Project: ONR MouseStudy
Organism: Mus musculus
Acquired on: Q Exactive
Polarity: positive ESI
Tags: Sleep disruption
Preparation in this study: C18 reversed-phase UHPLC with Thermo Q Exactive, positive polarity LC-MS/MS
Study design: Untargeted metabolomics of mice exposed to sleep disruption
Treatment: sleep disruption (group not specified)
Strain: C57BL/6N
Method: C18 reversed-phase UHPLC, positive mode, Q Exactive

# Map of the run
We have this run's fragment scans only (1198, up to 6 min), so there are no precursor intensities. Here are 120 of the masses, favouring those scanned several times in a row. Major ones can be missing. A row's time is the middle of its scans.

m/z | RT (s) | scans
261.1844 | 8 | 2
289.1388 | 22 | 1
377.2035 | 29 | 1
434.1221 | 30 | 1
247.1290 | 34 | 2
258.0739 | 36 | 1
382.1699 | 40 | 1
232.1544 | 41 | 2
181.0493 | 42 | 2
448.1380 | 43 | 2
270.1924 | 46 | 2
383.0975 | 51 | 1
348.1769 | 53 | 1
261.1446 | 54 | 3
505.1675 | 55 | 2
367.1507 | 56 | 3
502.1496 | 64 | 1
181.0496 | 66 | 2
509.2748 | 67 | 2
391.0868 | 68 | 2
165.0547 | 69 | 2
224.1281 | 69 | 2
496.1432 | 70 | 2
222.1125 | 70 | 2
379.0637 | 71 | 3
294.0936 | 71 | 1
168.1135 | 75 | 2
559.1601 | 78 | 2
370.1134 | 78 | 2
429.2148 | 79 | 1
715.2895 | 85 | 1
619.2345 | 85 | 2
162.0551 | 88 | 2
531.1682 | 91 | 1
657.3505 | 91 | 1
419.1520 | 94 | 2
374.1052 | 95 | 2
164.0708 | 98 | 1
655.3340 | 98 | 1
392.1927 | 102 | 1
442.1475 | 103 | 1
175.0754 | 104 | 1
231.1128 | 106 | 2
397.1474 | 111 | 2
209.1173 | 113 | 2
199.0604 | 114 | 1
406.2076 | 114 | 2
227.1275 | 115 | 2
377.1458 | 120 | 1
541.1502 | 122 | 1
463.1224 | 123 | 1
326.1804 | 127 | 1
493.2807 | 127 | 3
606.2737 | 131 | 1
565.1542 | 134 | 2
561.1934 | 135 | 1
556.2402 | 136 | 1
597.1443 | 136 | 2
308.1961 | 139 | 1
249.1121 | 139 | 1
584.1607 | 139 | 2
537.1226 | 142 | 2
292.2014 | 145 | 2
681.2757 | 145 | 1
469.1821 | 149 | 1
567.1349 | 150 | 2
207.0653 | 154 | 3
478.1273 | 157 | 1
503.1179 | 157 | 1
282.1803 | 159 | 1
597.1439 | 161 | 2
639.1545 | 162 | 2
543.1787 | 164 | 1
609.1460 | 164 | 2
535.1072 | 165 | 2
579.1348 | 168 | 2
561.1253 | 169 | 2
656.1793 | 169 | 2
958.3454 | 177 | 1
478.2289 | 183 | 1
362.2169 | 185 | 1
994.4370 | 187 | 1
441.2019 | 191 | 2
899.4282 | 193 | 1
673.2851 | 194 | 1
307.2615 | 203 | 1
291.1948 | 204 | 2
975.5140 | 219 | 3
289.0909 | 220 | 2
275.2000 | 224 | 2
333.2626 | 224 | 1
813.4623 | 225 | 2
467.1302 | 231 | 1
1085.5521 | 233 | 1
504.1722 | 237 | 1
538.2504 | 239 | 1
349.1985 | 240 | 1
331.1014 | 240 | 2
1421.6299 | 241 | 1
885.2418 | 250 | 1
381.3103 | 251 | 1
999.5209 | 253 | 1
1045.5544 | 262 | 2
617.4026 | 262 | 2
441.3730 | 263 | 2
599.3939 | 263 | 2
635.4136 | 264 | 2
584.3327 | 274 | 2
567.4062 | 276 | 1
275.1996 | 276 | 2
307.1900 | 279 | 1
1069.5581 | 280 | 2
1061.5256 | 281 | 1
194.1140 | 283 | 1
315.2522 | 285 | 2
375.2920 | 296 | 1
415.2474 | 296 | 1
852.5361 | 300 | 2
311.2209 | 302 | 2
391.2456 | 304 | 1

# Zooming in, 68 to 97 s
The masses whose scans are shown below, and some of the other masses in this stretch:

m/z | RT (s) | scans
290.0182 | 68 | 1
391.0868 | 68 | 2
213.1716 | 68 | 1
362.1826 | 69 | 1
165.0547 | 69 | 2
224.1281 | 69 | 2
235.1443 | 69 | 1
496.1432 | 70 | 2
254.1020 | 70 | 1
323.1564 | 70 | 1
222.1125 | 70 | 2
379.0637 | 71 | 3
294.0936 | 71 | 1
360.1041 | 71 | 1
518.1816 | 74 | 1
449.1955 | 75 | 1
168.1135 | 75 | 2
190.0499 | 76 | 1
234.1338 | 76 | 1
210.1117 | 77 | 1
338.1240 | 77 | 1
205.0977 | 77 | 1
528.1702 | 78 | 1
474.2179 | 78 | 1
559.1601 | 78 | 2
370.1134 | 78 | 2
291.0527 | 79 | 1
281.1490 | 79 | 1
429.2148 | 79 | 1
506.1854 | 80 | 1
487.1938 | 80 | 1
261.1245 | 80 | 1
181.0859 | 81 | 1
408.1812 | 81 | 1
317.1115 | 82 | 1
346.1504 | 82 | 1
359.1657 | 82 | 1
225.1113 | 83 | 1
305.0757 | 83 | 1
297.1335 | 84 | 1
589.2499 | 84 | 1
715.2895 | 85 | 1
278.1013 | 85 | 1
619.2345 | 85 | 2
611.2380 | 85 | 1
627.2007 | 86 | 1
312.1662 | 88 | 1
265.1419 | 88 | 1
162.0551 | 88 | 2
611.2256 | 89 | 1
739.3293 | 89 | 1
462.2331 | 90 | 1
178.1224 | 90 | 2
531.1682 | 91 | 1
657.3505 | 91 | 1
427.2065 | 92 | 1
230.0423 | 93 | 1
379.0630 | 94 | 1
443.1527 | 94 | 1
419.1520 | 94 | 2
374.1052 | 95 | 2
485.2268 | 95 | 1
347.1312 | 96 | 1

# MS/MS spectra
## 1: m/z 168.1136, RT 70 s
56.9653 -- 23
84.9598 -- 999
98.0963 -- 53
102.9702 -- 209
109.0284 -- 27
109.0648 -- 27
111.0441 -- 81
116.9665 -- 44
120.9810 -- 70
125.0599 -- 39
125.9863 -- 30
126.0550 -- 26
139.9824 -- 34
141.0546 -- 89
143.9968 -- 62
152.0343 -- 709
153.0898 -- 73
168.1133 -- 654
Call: Ion formula probably C8H14N3O+. The call may need more than this one scan. Some main peaks are unassigned, so the spectrum may be mixed.

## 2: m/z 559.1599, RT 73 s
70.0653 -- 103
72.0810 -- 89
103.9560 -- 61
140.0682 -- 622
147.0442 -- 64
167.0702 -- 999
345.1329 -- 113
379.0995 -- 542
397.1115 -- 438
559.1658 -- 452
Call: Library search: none. Formula: undetermined. By mass alone: 72.0810 C4H10N+, 70.0653 C4H8N+.

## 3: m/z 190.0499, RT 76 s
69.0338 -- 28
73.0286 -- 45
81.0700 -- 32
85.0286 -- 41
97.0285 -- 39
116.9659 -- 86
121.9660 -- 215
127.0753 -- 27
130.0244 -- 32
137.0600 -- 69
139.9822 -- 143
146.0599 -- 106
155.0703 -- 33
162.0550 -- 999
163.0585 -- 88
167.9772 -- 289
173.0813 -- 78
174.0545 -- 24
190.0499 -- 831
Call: Composition C10H8NO3+; not identified further. Class: Quinolines and derivatives. May be an in-source fragment.
Peak formulas, by exact mass: m/z 85.0286 C4H5O2+; m/z 146.0599 C9H8NO+ (CO2 lost); m/z 162.0550 C9H8NO2+ (CO lost); m/z 190.0499 C10H8NO3+ precursor

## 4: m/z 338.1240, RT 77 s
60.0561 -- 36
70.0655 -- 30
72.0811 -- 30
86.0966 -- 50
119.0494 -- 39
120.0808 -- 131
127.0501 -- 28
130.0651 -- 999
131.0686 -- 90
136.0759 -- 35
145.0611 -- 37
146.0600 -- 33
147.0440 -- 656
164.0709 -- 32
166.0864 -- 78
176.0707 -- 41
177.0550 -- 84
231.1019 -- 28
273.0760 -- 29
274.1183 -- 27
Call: Ion C16H20NO7+, likely [M+H]+ of C16H19NO7; structure open.
Peak formulas, by exact mass: m/z 86.0966 C5H12N+; m/z 120.0808 C8H10N+; m/z 130.0651 C9H8N+; m/z 147.0440 C9H7O2+; m/z 166.0864 C9H12NO2+; m/z 176.0707 C10H10NO2+; m/z 177.0550 C10H9O3+
Possible structures for C16H19NO7 [M+H]+ (probability): 1-DL-(Indole-3-acetyl)-myo-inositol, O=C(Cc1c[nH]c2ccccc12)OC1C(O)C(O)C(O)C(O)C1O (21%); Iaa-glucose, O=C(Cc1c[nH]c2ccccc12)OC1OC(CO)C(O)C(O)C1O (11%); something else (68%)

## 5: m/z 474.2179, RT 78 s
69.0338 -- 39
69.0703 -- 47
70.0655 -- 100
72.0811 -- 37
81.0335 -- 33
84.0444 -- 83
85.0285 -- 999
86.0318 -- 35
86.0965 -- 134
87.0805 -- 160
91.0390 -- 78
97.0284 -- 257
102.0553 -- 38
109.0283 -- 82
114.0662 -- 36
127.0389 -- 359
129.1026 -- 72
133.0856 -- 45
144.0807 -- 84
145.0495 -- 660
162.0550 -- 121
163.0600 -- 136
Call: Ion C18H36NO13+, likely [M+NH4]+ of C18H32O13; structure open. Class: Fatty Acyls.
Peak formulas, by exact mass: m/z 69.0703 C5H9+; m/z 85.0285 C4H5O2+; m/z 87.0805 C5H11O+; m/z 91.0390 C3H7O3+; m/z 97.0284 C5H5O2+; m/z 109.0283 C6H5O2+; m/z 133.0856 C6H13O3+; m/z 145.0495 C6H9O4+; m/z 162.0550 C9H8NO2+; m/z 163.0600 C6H11O5+

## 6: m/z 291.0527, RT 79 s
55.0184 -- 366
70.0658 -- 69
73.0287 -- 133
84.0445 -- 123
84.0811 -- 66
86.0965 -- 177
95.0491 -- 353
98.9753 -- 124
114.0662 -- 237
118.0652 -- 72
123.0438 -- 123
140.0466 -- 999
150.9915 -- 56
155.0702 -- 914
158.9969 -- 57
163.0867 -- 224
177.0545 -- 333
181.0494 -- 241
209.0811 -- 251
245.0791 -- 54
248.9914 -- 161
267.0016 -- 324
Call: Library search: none. Candidate ion formulas, none certain: C14H12ClN2O3+ 0.16. By mass alone: 118.0652 C8H8N+, 95.0491 C6H7O+, 86.0965 C5H12N+, 84.0811 C5H10N+, 84.0445 C4H6NO+, 73.0287 C3H5O2+, 70.0658 C4H8N+, 55.0184 C3H3O+. Commonly read as 86.0965 (leucine or isoleucine immonium), though other structures fit.

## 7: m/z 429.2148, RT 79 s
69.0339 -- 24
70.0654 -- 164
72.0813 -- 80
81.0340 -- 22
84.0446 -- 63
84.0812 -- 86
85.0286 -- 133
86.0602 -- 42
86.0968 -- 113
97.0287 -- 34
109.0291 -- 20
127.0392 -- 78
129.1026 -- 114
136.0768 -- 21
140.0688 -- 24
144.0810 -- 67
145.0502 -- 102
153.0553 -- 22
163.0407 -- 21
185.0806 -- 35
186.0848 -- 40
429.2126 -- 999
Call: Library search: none. Formula: undetermined. By mass alone: 153.0553 C8H9O3+, 144.0810 C10H10N+, 129.1026 C6H13N2O+, 109.0291 C6H5O2+, 97.0287 C5H5O2+, 86.0968 C5H12N+, 86.0602 C4H8NO+, 85.0286 C4H5O2+, 84.0812 C5H10N+, 84.0446 C4H6NO+, 81.0340 C5H5O+, 72.0813 C4H10N+, 70.0654 C4H8N+, 69.0339 C4H5O+. Commonly read as 86.0968 (leucine or isoleucine immonium), 84.0812 (lysine or pipecolate immonium), 84.0446 (glutamate or glutamine fragment), though other structures fit.

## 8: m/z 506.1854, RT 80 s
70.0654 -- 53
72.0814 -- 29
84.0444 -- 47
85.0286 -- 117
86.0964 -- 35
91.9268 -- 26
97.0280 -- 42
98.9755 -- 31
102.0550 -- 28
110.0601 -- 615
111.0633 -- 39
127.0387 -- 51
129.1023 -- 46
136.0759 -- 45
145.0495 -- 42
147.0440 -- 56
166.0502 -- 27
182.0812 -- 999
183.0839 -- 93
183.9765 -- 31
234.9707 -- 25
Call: Composition C21H32NO13+; not identified further.
Peak formulas, by exact mass: m/z 70.0654 C4H8N+; m/z 84.0444 C4H6NO+; m/z 85.0286 C4H5O2+; m/z 97.0280 C5H5O2+; m/z 110.0601 C6H8NO+; m/z 136.0759 C8H10NO+; m/z 145.0495 C6H9O4+; m/z 147.0440 C9H7O2+; m/z 182.0812 C9H12NO3+

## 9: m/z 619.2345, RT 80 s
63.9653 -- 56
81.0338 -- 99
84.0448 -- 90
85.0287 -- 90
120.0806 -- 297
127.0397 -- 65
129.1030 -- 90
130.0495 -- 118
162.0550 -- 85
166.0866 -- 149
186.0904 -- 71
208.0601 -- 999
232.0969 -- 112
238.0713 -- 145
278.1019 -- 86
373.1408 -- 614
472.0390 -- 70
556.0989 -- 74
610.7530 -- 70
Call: Ion C26H39N2O15+, likely [M+H]+ of C26H38N2O15; structure open. This scan alone may not settle the call.
Peak formulas, by exact mass: m/z 81.0338 C5H5O+; m/z 84.0448 C4H6NO+; m/z 85.0287 C4H5O2+; m/z 120.0806 C8H10N+; m/z 129.1030 C6H13N2O+; m/z 130.0495 C5H8NO3+; m/z 162.0550 C9H8NO2+; m/z 166.0866 C9H12NO2+; m/z 186.0904 C12H12NO+; m/z 208.0601 C10H10NO4+; m/z 232.0969 C13H14NO3+; m/z 238.0713 C11H12NO5+; m/z 278.1019 C14H16NO5+

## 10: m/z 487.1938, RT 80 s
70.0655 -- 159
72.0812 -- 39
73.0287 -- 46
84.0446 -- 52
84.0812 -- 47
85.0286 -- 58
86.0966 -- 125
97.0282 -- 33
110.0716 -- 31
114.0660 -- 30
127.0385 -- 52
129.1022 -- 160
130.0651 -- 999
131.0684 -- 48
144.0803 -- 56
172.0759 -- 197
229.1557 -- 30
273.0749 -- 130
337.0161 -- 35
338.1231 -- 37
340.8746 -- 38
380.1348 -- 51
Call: Ion C21H31N2O11+, likely [M+NH4]+ of C21H27NO11; structure open.
Peak formulas, by exact mass: m/z 70.0655 C4H8N+; m/z 73.0287 C3H5O2+; m/z 84.0446 C4H6NO+; m/z 84.0812 C5H10N+; m/z 85.0286 C4H5O2+; m/z 86.0966 C5H12N+; m/z 129.1022 C6H13N2O+; m/z 130.0651 C9H8N+; m/z 144.0803 C10H10N+; m/z 172.0759 C11H10NO+; m/z 380.1348 C18H22NO8+

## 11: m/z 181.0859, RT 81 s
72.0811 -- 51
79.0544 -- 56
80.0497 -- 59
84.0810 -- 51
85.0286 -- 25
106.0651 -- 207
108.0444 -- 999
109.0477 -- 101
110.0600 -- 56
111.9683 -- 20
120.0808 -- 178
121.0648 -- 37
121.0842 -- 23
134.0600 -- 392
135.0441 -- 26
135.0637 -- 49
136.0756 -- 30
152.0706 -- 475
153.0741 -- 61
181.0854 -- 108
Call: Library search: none. Formula: undetermined. By mass alone: 152.0706 C8H10NO2+, 120.0808 C8H10N+, 108.0444 C6H6NO+, 106.0651 C7H8N+, 79.0544 C6H7+, 72.0811 C4H10N+. Commonly read as 120.0808 (phenylalanine immonium), though other structures fit.

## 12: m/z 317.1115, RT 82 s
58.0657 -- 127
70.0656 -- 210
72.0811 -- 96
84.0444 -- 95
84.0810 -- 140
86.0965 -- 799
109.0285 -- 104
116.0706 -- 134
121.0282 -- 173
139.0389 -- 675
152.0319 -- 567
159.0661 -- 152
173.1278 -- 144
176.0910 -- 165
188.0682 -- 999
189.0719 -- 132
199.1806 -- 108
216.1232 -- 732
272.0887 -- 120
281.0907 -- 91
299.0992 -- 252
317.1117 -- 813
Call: [M+Na]+ of C14H18N2O5; best candidate, uncertain: Glutamylphenylalanine, NC(CCC(=O)NC(Cc1ccccc1)C(=O)O)C(=O)O. Class: Carboxylic acids and derivatives.
Peak formulas, by exact mass: m/z 58.0657 C3H8N+; m/z 70.0656 C4H8N+; m/z 72.0811 C4H10N+; m/z 84.0444 C4H6NO+; m/z 84.0810 C5H10N+; m/z 86.0965 C5H12N+; m/z 109.0285 C6H5O2+; m/z 116.0706 C5H10NO2+; m/z 121.0282 C7H5O2+; m/z 139.0389 C7H7O3+; m/z 152.0319 C5H7NNaO3+; m/z 159.0661 C7H11O4+; m/z 176.0910 C7H14NO4+; m/z 188.0682 C9H11NNaO2+; m/z 272.0887 C13H15NNaO4+ (CH3NO lost); m/z 299.0992 C14H16N2NaO4+ (H2O lost); m/z 317.1117 C14H18N2NaO5+ precursor
Possible structures for C14H18N2O5 [M+Na]+ (probability): Glutamylphenylalanine, NC(CCC(=O)NC(Cc1ccccc1)C(=O)O)C(=O)O (65%); something else (35%)

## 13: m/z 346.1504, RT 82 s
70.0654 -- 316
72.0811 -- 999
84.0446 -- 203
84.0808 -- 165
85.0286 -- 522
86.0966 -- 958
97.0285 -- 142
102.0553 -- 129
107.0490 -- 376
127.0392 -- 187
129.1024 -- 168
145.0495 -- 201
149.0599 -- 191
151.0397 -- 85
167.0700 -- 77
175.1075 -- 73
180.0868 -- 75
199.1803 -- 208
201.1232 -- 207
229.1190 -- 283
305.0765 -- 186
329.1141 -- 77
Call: Composition C15H24NO8+; not identified further.
Peak formulas, by exact mass: m/z 85.0286 C4H5O2+; m/z 97.0285 C5H5O2+; m/z 107.0490 C7H7O+; m/z 145.0495 C6H9O4+; m/z 149.0599 C9H9O2+; m/z 151.0397 C8H7O3+; m/z 167.0700 C9H11O3+; m/z 180.0868 C6H14NO5+

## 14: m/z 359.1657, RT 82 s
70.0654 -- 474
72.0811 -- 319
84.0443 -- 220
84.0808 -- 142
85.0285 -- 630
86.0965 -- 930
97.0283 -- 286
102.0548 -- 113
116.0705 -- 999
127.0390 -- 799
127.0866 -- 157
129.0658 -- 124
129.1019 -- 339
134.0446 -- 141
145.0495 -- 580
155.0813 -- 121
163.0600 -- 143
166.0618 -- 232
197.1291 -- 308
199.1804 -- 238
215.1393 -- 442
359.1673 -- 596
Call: Ion formula probably C12H27N2O10+.
Peak formulas, by exact mass: m/z 70.0654 C4H8N+; m/z 72.0811 C4H10N+; m/z 84.0443 C4H6NO+; m/z 84.0808 C5H10N+; m/z 85.0285 C4H5O2+; m/z 86.0965 C5H12N+; m/z 97.0283 C5H5O2+; m/z 102.0548 C4H8NO2+; m/z 116.0705 C5H10NO2+; m/z 127.0866 C6H11N2O+; m/z 129.0658 C5H9N2O2+; m/z 129.1019 C6H13N2O+; m/z 134.0446 C4H8NO4+; m/z 145.0495 C6H9O4+; m/z 155.0813 C7H11N2O2+; m/z 163.0600 C6H11O5+; m/z 166.0618 C9H10O3+•; m/z 197.1291 C10H17N2O2+; m/z 215.1393 C10H19N2O3+; m/z 359.1673 C12H27N2O10+ precursor

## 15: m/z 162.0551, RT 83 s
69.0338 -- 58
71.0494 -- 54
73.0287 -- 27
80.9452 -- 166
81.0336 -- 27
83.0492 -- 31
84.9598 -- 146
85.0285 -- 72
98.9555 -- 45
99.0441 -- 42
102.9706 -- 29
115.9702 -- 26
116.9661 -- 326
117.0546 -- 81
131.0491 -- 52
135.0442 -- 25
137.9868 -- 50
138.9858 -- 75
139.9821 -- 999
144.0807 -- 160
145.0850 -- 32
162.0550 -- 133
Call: Ion formula probably C9H8NO2+. May be an in-source fragment. Some main peaks are unassigned, so the spectrum may be mixed.

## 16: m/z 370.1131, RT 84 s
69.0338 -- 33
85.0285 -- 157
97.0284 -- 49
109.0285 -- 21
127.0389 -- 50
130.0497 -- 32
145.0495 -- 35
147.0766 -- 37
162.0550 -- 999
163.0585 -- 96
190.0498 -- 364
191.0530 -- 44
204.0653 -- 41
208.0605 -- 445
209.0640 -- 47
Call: Ion C16H20NO9+, likely [M+H]+ of C16H19NO9; structure open. Class: Indoles and derivatives.
Peak formulas, by exact mass: m/z 85.0285 C4H5O2+; m/z 97.0284 C5H5O2+; m/z 162.0550 C9H8NO2+; m/z 190.0498 C10H8NO3+; m/z 204.0653 C11H10NO3+; m/z 208.0605 C10H10NO4+
Possible structures for C16H19NO9 [M+H]+ (probability): 7-hydroxy-2-oxindole-3-acetic acid beta-glucoside, O=C(O)CC1C(=O)Nc2c(OC3OC(CO)C(O)C(O)C3O)cccc21 (15%); something else (85%)

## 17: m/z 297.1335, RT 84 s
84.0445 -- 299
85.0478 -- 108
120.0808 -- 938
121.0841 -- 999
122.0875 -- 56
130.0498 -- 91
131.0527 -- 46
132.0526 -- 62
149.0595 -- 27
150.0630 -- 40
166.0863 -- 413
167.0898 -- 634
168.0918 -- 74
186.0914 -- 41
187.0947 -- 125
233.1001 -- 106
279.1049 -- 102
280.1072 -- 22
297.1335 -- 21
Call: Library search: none. Formula: undetermined. By mass alone: 130.0498 C5H8NO3+, 120.0808 C8H10N+, 84.0445 C4H6NO+. Commonly read as 120.0808 (phenylalanine immonium), 84.0445 (glutamate or glutamine fragment), though other structures fit.

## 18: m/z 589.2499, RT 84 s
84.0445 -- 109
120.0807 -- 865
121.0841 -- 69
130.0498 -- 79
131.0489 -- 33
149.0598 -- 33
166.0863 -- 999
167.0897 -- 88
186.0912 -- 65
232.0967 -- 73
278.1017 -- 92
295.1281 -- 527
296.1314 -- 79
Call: Appears at about the same time as scan 12, and the two masses fit one molecule, C14H18N2O5, as [M+Na]+ there and [2M+H]+ here. The ion is then C28H37N4O10+.
Peak formulas, by exact mass: m/z 84.0445 C4H6NO+; m/z 120.0807 C8H10N+; m/z 130.0498 C5H8NO3+; m/z 166.0863 C9H12NO2+; m/z 186.0912 C12H12NO+; m/z 232.0967 C13H14NO3+; m/z 278.1017 C14H16NO5+; m/z 295.1281 C14H19N2O5+

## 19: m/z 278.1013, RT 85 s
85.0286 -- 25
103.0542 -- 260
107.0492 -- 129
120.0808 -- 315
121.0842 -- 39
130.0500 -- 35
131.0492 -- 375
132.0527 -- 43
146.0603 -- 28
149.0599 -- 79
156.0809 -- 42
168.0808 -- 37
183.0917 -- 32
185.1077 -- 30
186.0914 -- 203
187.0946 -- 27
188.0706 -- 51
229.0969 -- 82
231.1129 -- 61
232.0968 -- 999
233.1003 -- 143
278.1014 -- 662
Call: Composition C14H16NO5+; not identified further. Class: Carboxylic acids and derivatives.
Peak formulas, by exact mass: m/z 103.0542 C8H7+; m/z 107.0492 C7H7O+; m/z 120.0808 C8H10N+; m/z 131.0492 C9H7O+; m/z 149.0599 C9H9O2+; m/z 156.0809 C11H10N+; m/z 186.0914 C12H12NO+ (C2H4O4 lost); m/z 188.0706 C11H10NO2+ (C3H6O3 lost); m/z 232.0968 C13H14NO3+ (CH2O2 lost); m/z 278.1014 C14H16NO5+ precursor

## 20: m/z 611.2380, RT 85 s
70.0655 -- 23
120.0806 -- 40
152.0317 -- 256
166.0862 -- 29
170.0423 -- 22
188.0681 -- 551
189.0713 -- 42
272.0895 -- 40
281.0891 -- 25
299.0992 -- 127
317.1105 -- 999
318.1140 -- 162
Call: Ion C33H34F3N2O6+; neutral C33H33F3N2O6, RDBE 17; structure open.
Peak formulas, by exact mass: m/z 152.0317 C5H5F3NO+; m/z 188.0681 C9H9F3N+

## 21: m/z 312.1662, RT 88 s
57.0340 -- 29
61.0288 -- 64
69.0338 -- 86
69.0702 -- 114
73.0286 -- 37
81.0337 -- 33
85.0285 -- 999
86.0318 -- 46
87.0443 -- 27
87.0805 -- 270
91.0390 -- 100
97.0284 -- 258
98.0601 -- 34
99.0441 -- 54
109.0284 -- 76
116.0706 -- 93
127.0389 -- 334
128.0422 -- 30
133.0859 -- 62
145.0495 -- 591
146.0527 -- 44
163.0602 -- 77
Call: Ion C12H26NO8+, likely [M+NH4]+ of C12H22O8; structure open.
Peak formulas, by exact mass: m/z 61.0288 C2H5O2+; m/z 69.0338 C4H5O+; m/z 69.0702 C5H9+; m/z 85.0285 C4H5O2+; m/z 87.0805 C5H11O+; m/z 91.0390 C3H7O3+; m/z 97.0284 C5H5O2+; m/z 99.0441 C5H7O2+; m/z 109.0284 C6H5O2+; m/z 133.0859 C6H13O3+; m/z 145.0495 C6H9O4+; m/z 163.0602 C6H11O5+

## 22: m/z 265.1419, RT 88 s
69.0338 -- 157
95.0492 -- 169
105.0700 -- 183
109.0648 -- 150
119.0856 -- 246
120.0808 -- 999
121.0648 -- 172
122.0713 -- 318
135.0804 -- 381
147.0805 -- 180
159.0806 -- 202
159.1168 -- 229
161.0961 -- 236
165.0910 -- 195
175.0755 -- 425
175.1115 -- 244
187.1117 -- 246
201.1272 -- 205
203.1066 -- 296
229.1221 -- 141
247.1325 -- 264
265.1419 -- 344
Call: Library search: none. Formula: undetermined. Mass differences fit H2O to 247.1325, 2 H2O to 229.1221, CH2O2 + H2O to 201.1272. By mass alone: 159.1168 C12H15+, 135.0804 C9H11O+, 121.0648 C8H9O+, 120.0808 C8H10N+, 119.0856 C9H11+, 109.0648 C7H9O+, 105.0700 C8H9+, 95.0492 C6H7O+, 69.0338 C4H5O+. Commonly read as 120.0808 (phenylalanine immonium), though other structures fit.

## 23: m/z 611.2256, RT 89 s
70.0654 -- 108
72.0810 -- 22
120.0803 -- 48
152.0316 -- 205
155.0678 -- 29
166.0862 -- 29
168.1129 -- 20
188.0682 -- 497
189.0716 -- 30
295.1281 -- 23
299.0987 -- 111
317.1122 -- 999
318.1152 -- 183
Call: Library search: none. Candidate ion formulas, none certain: C22H40N2NaO16+ 0.21. By mass alone: 70.0654 C4H8N+.

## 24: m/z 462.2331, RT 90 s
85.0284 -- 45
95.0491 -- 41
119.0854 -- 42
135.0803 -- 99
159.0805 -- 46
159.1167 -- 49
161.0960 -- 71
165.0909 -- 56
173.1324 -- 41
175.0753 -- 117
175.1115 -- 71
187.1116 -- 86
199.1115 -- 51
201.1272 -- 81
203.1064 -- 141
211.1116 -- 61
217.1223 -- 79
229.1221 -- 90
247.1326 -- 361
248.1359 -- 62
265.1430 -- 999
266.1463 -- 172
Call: Ion C21H36NO10+, likely [M+NH4]+ of C21H32O10; structure open. Class: Prenol lipids.
Peak formulas, by exact mass: m/z 85.0284 C4H5O2+; m/z 95.0491 C6H7O+; m/z 119.0854 C9H11+; m/z 135.0803 C9H11O+; m/z 159.0805 C11H11O+; m/z 159.1167 C12H15+; m/z 161.0960 C11H13O+; m/z 165.0909 C10H13O2+; m/z 173.1324 C13H17+; m/z 175.0753 C11H11O2+; m/z 175.1115 C12H15O+; m/z 187.1116 C13H15O+; m/z 199.1115 C14H15O+; m/z 201.1272 C14H17O+; m/z 203.1064 C13H15O2+; m/z 211.1116 C15H15O+; m/z 217.1223 C14H17O2+; m/z 229.1221 C15H17O2+; m/z 247.1326 C15H19O3+; m/z 265.1430 C15H21O4+
Possible structures for C21H32O10 [M+NH4]+ (probability): dihydrophaseic acid 4-O-glucoside, CC(C=CC1(O)C2(C)COC1(C)CC(OC1OC(CO)C(O)C(O)C1O)C2)=CC(=O)O (28%); CC1C2(OC3OC(CO)C(O)C(O)C3O)CC34CC(=O)OC3(CC(O)C4C)C1(C)CO2 (5%); something else (67%)

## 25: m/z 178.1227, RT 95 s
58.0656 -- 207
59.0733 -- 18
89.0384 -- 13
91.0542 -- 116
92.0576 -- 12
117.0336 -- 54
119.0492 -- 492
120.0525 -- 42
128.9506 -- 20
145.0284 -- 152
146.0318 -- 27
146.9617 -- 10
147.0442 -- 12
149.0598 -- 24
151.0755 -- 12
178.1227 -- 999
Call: Ion C11H16NO+, likely [M+H]+ of C11H15NO; structure open. This scan alone may not settle the call.
Peak formulas, by exact mass: m/z 58.0656 C3H8N+; m/z 91.0542 C7H7+ (C4H9NO lost); m/z 119.0492 C8H7O+ (C3H9N lost); m/z 178.1227 C11H16NO+ precursor

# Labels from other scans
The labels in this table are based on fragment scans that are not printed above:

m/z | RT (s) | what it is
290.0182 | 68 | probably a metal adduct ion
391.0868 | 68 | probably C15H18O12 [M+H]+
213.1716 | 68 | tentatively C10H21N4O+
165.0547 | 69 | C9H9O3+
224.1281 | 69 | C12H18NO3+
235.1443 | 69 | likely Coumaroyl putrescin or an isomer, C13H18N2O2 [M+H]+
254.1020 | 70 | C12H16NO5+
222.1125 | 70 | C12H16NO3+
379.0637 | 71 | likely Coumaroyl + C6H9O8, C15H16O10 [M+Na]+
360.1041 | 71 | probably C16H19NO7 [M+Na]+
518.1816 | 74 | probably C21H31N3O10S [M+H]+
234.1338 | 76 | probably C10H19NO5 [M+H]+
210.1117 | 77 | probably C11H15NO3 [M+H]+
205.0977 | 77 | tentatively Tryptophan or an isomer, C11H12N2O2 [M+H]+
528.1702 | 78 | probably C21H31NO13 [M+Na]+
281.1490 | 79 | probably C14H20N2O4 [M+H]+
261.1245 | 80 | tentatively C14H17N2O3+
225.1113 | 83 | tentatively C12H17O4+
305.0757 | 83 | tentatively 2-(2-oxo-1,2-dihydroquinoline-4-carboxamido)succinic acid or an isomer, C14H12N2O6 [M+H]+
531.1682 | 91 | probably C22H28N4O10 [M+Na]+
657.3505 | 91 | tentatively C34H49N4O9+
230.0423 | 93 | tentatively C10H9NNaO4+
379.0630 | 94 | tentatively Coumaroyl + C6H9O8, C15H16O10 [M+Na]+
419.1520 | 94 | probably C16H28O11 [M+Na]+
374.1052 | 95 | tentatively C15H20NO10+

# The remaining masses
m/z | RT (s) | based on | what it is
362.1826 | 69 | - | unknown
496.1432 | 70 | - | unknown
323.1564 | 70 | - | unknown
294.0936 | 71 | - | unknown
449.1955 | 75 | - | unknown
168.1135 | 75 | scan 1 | tentatively C8H14N3O+ (the spectrum may be mixed)
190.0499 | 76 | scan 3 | C10H8NO3+
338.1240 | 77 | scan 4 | probably C16H19NO7 [M+H]+
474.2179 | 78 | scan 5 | probably C18H32O13 [M+NH4]+
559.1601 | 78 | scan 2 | unknown
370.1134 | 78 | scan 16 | probably C16H19NO9 [M+H]+
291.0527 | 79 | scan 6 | unknown
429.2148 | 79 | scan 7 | unknown
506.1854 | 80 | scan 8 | C21H32NO13+
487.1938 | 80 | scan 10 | probably C21H27NO11 [M+NH4]+
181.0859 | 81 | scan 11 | unknown
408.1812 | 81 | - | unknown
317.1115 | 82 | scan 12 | tentatively Glutamylphenylalanine, C14H18N2O5 [M+Na]+
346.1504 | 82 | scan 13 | C15H24NO8+
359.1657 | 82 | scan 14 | tentatively C12H27N2O10+
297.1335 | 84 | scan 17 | unknown
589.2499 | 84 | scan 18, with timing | probably [2M+H]+ of the molecule that gives 317.1115 (tentatively Glutamylphenylalanine)
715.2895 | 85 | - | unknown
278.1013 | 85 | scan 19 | C14H16NO5+
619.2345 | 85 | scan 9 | probably C26H38N2O15 [M+H]+
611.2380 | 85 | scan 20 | C33H34F3N2O6+
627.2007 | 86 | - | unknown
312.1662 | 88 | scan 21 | probably C12H22O8 [M+NH4]+
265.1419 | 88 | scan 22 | unknown
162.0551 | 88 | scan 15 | tentatively C9H8NO2+ (the spectrum may be mixed)
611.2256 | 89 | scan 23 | unknown
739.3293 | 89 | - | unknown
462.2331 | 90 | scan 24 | probably C21H32O10 [M+NH4]+
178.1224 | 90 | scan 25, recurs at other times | probably C11H15NO [M+H]+ (perhaps background, or a peak's tail)
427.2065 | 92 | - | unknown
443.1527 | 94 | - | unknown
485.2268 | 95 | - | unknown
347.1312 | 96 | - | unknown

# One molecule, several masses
- At 82 s, 2 masses probably come from one molecule, tentatively Glutamylphenylalanine (C14H18N2O5): 317.1115 [M+Na]+ and 589.2499 [2M+H]+.